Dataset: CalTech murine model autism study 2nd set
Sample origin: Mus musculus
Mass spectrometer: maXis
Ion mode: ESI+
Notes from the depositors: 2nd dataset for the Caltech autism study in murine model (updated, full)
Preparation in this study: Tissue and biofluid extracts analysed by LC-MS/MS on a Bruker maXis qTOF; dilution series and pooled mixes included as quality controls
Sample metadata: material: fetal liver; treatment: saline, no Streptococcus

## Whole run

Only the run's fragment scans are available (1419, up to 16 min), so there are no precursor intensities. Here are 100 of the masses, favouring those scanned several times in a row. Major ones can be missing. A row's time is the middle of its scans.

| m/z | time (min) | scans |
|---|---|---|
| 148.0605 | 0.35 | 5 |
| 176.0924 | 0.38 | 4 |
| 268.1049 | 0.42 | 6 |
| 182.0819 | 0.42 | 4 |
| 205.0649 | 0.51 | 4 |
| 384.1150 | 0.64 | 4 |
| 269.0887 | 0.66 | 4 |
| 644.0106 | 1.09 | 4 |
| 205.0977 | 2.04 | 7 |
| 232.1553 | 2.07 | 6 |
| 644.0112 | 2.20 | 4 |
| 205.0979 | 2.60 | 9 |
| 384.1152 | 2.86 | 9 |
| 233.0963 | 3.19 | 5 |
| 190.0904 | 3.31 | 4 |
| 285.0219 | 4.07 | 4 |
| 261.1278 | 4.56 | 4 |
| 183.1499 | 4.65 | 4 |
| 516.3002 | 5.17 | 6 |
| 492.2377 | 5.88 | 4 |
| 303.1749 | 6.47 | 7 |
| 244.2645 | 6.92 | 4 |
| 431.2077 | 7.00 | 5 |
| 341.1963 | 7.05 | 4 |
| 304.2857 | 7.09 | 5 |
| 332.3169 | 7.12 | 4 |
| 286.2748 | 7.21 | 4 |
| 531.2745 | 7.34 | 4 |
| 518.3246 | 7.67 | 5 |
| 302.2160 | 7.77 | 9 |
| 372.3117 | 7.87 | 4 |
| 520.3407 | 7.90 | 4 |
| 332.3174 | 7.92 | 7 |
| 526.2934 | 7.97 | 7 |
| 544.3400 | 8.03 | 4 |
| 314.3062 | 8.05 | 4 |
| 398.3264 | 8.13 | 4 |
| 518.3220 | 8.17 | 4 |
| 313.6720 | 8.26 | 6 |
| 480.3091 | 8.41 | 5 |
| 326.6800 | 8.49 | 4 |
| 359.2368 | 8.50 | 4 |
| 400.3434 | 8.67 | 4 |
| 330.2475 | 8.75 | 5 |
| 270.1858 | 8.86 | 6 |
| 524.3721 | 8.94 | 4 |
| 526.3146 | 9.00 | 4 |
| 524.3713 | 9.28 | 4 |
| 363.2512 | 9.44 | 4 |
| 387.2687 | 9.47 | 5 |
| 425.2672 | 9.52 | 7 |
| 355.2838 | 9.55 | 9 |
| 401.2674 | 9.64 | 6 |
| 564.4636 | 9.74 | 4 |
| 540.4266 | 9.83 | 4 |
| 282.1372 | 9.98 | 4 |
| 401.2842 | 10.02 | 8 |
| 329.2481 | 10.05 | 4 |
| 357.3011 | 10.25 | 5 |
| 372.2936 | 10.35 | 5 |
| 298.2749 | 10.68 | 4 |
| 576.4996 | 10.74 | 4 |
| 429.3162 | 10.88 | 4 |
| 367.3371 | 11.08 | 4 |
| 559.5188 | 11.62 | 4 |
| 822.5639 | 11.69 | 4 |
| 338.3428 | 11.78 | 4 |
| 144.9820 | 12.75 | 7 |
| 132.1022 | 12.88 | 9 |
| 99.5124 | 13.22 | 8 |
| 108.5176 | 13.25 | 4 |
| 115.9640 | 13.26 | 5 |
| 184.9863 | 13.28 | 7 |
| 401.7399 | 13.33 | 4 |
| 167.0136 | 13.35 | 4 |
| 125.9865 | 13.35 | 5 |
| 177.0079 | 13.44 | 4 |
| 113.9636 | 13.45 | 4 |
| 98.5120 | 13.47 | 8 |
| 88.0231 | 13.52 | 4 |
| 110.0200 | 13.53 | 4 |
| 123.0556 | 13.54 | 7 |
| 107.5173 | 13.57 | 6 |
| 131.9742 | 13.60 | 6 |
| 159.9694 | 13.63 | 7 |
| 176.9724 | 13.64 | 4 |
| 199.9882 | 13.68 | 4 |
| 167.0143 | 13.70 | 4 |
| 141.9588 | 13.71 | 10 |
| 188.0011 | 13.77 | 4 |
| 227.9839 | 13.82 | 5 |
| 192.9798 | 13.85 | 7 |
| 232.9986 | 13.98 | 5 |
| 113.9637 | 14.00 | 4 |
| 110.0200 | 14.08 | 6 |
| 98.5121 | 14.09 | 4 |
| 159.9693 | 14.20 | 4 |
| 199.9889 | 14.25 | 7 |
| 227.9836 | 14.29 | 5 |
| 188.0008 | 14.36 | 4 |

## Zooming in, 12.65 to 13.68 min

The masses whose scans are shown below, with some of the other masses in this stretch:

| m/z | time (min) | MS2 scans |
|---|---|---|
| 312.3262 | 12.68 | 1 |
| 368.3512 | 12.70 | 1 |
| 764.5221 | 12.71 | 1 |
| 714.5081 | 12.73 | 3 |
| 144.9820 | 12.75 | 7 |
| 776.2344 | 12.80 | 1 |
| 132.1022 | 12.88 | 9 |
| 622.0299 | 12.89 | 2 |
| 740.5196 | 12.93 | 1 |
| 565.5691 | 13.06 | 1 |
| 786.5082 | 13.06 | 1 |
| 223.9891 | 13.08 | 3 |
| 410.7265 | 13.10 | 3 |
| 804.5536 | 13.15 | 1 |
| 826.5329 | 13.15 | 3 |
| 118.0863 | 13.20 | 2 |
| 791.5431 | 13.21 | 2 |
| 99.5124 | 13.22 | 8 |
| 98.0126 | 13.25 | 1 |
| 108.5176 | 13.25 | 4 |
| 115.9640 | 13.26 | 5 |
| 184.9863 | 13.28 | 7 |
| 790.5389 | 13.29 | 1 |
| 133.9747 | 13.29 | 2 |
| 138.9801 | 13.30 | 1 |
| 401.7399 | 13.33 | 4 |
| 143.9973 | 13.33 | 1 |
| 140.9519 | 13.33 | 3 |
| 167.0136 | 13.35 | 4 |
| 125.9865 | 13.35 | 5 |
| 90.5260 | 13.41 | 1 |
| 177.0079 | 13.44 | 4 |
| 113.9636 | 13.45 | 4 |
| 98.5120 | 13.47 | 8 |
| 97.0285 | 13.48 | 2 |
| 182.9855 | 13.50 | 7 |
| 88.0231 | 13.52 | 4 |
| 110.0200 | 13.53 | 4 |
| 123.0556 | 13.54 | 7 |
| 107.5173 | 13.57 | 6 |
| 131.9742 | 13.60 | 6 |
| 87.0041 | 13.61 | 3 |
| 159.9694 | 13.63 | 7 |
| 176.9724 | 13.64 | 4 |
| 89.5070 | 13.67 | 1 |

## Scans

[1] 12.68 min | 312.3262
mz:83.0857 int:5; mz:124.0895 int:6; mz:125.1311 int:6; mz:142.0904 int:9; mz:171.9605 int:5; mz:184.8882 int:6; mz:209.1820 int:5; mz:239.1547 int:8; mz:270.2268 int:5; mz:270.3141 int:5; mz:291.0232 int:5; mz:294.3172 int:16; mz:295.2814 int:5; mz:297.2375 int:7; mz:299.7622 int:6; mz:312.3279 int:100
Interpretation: Tentative composition C20H42NO+.

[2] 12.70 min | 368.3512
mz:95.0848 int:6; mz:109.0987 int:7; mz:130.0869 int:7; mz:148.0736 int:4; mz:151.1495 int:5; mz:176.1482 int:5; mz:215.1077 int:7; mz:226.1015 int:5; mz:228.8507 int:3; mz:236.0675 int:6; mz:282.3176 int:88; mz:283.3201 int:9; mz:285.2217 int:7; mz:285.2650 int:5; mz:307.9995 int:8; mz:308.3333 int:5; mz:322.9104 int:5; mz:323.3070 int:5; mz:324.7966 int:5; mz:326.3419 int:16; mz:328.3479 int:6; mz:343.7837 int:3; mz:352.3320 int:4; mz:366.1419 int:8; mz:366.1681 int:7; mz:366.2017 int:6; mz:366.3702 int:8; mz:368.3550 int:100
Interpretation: Tentative composition C23H46NO2+.
Peaks:
m/z 368.3550 C23H46NO2+ (precursor)
m/z 326.3419 C21H44NO+
m/z 308.3333 C21H42N+
m/z 282.3176 C19H40N+
m/z 151.1495 C11H19+
m/z 130.0869 C6H12NO2+
m/z 95.0848 C7H11+

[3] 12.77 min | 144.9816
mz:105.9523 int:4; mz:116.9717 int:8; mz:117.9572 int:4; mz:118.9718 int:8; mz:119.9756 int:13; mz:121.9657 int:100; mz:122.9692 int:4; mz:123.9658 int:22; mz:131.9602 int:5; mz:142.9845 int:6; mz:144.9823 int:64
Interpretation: Likely inorganic or metal-containing ion.

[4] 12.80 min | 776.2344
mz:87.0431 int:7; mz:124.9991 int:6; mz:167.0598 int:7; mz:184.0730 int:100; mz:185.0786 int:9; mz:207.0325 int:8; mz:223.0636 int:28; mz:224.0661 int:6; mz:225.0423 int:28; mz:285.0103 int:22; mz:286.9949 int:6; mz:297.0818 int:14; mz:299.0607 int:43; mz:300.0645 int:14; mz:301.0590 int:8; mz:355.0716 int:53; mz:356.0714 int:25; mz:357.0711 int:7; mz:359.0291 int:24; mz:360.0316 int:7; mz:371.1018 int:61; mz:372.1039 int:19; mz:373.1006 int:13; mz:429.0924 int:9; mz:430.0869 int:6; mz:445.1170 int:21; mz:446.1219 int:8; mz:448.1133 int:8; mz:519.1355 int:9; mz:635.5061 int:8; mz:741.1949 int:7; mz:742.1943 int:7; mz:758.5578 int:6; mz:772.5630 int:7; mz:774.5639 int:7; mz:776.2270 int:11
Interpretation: Likely siloxane background ion.

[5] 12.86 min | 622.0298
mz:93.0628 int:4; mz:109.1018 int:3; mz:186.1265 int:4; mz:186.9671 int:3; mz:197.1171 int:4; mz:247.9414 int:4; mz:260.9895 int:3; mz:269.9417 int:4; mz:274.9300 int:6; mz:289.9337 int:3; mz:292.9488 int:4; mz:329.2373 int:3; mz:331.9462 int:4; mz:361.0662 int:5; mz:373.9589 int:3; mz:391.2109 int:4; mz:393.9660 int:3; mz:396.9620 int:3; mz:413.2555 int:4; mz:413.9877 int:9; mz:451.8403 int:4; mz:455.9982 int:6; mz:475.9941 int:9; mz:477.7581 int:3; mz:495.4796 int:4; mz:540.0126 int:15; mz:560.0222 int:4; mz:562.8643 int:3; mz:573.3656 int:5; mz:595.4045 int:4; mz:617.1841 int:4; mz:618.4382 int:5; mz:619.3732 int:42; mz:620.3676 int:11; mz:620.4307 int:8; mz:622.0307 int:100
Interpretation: Fragments with one fitting formula: 109.1018 C8H13+.

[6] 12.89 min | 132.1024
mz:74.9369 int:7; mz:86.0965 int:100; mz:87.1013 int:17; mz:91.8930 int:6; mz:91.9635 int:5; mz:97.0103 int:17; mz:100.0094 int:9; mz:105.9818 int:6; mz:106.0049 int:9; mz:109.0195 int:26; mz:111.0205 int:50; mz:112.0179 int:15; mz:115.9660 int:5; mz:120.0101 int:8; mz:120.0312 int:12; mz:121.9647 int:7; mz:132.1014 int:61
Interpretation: The ion is C6H14NO2+. A better scan would help confirm this.

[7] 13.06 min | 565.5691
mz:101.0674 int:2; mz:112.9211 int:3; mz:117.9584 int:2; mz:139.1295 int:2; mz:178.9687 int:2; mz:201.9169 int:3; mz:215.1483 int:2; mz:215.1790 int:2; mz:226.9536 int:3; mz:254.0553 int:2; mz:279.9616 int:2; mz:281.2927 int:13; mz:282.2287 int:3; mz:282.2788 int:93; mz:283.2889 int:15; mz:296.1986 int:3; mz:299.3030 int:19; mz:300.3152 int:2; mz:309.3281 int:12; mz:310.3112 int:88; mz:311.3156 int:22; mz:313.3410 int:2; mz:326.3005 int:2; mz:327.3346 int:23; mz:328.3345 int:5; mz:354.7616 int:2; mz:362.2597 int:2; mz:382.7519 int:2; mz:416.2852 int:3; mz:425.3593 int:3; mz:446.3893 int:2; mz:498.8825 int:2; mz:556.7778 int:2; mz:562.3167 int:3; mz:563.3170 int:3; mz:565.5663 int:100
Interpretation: Likely N-[2-(hexadecanoylamino)ethyl]octadecanamide, CCCCCCCCCCCCCCCCCC(=O)NCCNC(=O)CCCCCCCCCCCCCCC or a close isomer (C36H72N2O2, [M+H]+). Likely class: Fatty Acyls. A better scan would help confirm this.
Peaks:
m/z 565.5663 C36H73N2O2+ (precursor)
m/z 310.3112 C20H40NO+
m/z 309.3281 C20H41N2+
m/z 282.2788 C18H36NO+

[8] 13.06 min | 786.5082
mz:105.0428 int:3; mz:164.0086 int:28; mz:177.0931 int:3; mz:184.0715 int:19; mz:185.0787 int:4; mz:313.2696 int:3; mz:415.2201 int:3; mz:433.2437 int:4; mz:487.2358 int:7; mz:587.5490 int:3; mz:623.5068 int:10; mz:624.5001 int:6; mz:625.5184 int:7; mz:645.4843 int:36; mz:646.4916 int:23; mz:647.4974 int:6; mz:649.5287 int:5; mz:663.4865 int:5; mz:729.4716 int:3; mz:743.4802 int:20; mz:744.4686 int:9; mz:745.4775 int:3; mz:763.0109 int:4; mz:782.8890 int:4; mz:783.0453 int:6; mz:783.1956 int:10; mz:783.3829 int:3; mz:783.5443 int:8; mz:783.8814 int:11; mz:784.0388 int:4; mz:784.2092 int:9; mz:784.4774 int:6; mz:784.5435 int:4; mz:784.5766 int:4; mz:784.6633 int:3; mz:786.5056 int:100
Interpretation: Tentative composition C45H73NO8P+.

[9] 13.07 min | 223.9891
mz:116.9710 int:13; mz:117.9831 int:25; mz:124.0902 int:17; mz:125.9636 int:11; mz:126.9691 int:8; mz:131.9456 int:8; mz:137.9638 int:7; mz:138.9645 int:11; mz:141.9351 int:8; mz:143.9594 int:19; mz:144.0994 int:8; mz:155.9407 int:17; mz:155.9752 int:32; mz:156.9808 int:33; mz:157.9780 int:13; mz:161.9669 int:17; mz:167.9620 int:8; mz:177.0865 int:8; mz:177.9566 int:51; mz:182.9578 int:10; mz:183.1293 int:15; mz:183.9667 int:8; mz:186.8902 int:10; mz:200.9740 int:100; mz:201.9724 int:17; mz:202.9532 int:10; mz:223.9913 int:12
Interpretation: Likely inorganic or metal-containing ion.

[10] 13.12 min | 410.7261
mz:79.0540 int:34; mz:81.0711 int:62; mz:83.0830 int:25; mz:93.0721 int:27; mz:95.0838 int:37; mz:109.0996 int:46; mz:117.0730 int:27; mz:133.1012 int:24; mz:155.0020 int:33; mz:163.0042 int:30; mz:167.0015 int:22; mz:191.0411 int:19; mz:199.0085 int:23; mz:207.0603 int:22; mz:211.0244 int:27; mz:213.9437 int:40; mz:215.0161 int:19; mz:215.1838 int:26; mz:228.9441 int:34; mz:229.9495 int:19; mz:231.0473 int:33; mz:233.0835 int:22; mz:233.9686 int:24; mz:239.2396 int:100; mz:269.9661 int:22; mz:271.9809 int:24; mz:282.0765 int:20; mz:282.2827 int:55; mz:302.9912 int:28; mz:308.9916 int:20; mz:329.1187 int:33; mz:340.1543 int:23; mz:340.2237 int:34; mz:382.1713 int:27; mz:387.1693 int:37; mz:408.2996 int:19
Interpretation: Fragments with one fitting formula: 133.1012 C10H13+, 81.0711 C6H9+, 79.0540 C6H7+.

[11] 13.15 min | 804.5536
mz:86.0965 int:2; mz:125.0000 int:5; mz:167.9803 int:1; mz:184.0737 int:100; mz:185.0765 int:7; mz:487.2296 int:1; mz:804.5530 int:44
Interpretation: Lipid: PC 38:7 (C46H78NO8P, [M+H]+).
Peaks:
m/z 804.5530 C46H79NO8P+ (precursor)
m/z 184.0737 C5H15NO4P+
m/z 125.0000 C2H6O4P+

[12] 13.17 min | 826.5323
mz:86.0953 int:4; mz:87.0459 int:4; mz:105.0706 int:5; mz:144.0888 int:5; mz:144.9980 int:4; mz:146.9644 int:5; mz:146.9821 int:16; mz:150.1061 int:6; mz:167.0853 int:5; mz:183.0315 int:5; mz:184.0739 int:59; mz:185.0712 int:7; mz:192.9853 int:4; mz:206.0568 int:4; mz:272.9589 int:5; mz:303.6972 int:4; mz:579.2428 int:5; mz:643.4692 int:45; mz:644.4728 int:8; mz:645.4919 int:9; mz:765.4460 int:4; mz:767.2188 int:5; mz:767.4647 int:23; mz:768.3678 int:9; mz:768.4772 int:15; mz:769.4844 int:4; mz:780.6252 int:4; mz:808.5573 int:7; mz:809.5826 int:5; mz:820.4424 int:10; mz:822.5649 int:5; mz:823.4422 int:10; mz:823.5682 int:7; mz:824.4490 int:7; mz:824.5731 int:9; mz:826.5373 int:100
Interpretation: Elutes with scan 11, and together they fit one molecule, C46H78NO8P, as [M+H]+ there and [M+Na]+ here. From this scan alone: Tentative composition C48H77NO8P+. A better scan would help confirm this.
Peaks:
m/z 826.5373 C48H77NO8P+ (precursor)
m/z 769.4844 C45H70O8P+
m/z 768.4772 C45H69O8P+•
m/z 767.4647 C45H68O8P+
m/z 206.0568 C7H13NO4P+
m/z 184.0739 C5H15NO4P+
m/z 167.0853 C13H11+
m/z 105.0706 C8H9+
m/z 86.0953 C5H12N+

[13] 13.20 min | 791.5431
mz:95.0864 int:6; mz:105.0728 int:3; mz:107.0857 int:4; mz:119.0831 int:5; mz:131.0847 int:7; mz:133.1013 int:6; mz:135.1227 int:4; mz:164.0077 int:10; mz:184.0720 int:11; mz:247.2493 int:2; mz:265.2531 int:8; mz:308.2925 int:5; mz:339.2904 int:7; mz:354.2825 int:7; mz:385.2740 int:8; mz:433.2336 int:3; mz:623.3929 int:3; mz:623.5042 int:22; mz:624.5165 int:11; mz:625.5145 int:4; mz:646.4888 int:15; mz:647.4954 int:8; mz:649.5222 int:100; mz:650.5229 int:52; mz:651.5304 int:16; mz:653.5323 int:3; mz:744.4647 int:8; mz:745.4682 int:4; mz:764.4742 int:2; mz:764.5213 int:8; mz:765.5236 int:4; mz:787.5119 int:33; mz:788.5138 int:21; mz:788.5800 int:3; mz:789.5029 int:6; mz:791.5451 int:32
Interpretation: Mass differences fit C2H8NO4P to 650.5229. Fragments with one fitting formula: 133.1013 C10H13+, 95.0864 C7H11+.

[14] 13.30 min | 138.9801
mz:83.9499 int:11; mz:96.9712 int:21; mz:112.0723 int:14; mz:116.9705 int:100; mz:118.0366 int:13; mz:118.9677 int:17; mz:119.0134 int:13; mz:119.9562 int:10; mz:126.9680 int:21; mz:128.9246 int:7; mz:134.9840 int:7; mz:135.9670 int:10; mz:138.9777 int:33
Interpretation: Likely inorganic or metal-containing ion.

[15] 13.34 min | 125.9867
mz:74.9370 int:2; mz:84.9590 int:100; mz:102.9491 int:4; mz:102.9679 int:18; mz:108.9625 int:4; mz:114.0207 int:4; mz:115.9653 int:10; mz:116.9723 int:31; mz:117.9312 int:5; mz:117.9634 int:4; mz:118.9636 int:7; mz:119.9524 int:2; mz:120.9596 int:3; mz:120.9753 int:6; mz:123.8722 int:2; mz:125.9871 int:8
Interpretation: Likely inorganic or metal-containing ion.

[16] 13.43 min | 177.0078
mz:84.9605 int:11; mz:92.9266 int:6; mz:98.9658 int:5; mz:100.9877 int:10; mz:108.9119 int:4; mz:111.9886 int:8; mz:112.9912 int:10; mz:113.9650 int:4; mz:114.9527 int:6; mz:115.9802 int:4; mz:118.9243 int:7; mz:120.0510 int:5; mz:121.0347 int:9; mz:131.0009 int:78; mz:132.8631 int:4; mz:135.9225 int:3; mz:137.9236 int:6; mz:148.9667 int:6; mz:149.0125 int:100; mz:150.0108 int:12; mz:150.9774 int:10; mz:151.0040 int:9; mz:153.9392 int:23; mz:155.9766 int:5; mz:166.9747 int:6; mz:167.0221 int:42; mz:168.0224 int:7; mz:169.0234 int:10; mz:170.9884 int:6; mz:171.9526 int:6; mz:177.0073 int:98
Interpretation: Likely metal adduct ion. A better scan would help confirm this.

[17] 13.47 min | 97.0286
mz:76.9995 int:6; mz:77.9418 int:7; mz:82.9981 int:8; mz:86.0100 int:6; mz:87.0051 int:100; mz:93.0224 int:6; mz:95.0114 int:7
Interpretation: Tentative composition C5H5O2+. A better scan would help confirm this. Some main peaks are unassigned, so the spectrum may be mixed.

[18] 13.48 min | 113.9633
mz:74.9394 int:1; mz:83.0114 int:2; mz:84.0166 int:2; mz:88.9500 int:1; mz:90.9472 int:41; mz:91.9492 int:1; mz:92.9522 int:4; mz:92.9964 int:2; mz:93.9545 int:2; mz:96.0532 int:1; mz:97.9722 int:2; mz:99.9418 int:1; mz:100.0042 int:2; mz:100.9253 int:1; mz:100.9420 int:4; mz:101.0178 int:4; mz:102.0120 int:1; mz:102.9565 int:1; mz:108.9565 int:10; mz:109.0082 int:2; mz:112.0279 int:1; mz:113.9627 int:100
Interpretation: Likely inorganic or metal-containing ion.

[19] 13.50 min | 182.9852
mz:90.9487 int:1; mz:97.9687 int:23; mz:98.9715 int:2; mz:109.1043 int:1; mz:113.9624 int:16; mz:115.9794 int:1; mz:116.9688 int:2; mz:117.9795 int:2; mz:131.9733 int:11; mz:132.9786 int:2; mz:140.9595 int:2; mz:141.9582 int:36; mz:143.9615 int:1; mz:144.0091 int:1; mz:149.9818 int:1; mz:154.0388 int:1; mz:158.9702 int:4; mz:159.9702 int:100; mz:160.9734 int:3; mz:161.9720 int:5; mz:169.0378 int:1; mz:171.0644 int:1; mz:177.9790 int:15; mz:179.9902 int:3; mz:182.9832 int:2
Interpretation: Likely inorganic or metal-containing ion.

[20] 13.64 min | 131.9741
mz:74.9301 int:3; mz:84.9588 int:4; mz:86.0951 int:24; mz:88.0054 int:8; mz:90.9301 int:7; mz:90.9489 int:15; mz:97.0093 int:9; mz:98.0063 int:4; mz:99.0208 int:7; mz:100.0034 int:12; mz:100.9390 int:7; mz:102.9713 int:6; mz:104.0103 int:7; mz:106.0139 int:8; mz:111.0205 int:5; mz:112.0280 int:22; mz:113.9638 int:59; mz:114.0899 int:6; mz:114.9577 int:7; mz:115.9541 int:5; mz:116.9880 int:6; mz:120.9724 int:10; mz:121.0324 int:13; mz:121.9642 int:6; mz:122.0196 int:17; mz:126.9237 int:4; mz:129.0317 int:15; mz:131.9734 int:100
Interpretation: Likely iron adduct ion: FeC2H6NO2+. A better scan would help confirm this.

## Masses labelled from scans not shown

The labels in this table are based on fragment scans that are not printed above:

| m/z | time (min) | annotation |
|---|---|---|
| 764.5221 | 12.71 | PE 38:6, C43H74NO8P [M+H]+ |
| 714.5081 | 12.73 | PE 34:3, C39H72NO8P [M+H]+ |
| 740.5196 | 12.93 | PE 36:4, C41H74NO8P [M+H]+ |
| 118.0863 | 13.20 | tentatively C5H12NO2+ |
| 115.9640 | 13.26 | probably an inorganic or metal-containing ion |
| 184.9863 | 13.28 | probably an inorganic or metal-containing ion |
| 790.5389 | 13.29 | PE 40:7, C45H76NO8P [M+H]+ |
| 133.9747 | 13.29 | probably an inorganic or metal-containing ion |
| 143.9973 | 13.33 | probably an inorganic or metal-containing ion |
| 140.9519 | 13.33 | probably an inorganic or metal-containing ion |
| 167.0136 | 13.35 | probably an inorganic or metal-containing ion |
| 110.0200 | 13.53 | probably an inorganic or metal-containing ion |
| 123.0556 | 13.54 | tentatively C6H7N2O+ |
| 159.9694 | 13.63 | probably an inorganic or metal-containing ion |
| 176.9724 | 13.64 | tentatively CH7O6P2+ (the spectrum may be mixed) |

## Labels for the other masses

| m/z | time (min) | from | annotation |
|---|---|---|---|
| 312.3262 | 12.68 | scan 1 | tentatively C20H42NO+ |
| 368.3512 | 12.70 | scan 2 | tentatively C23H46NO2+ |
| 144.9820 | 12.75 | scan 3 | probably an inorganic or metal-containing ion |
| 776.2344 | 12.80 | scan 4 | probably a siloxane background ion |
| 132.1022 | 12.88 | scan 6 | probably C6H14NO2+ |
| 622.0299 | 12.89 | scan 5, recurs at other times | unknown (perhaps background, or a peak's tail) |
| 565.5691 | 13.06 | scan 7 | likely N-[2-(hexadecanoylamino)ethyl]octadecanamide or an isomer, C36H72N2O2 [M+H]+, usually a lab contaminant |
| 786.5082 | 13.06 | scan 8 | tentatively C45H73NO8P+ |
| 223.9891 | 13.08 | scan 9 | probably an inorganic or metal-containing ion |
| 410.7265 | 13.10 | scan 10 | unknown |
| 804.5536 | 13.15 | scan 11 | PC 38:7, C46H78NO8P [M+H]+ |
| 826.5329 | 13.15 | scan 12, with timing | tentatively C48H77NO8P+, though it may just be [M+Na]+ of the molecule that gives 804.5536 (PC 38:7) |
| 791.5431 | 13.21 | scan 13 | unknown |
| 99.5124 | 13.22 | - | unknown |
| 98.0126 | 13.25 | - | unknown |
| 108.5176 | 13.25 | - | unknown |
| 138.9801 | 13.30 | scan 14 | probably an inorganic or metal-containing ion |
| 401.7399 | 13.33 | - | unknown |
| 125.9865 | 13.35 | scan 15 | probably an inorganic or metal-containing ion |
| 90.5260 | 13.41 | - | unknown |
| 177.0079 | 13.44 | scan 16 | probably a metal adduct ion |
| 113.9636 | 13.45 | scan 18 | probably an inorganic or metal-containing ion |
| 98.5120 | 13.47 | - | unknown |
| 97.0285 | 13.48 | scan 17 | tentatively C5H5O2+ (the spectrum may be mixed) |
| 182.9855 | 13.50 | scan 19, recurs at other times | probably an inorganic or metal-containing ion (perhaps background, or a peak's tail) |
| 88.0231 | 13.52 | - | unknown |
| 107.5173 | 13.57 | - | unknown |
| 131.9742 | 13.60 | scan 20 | probably an iron adduct ion |
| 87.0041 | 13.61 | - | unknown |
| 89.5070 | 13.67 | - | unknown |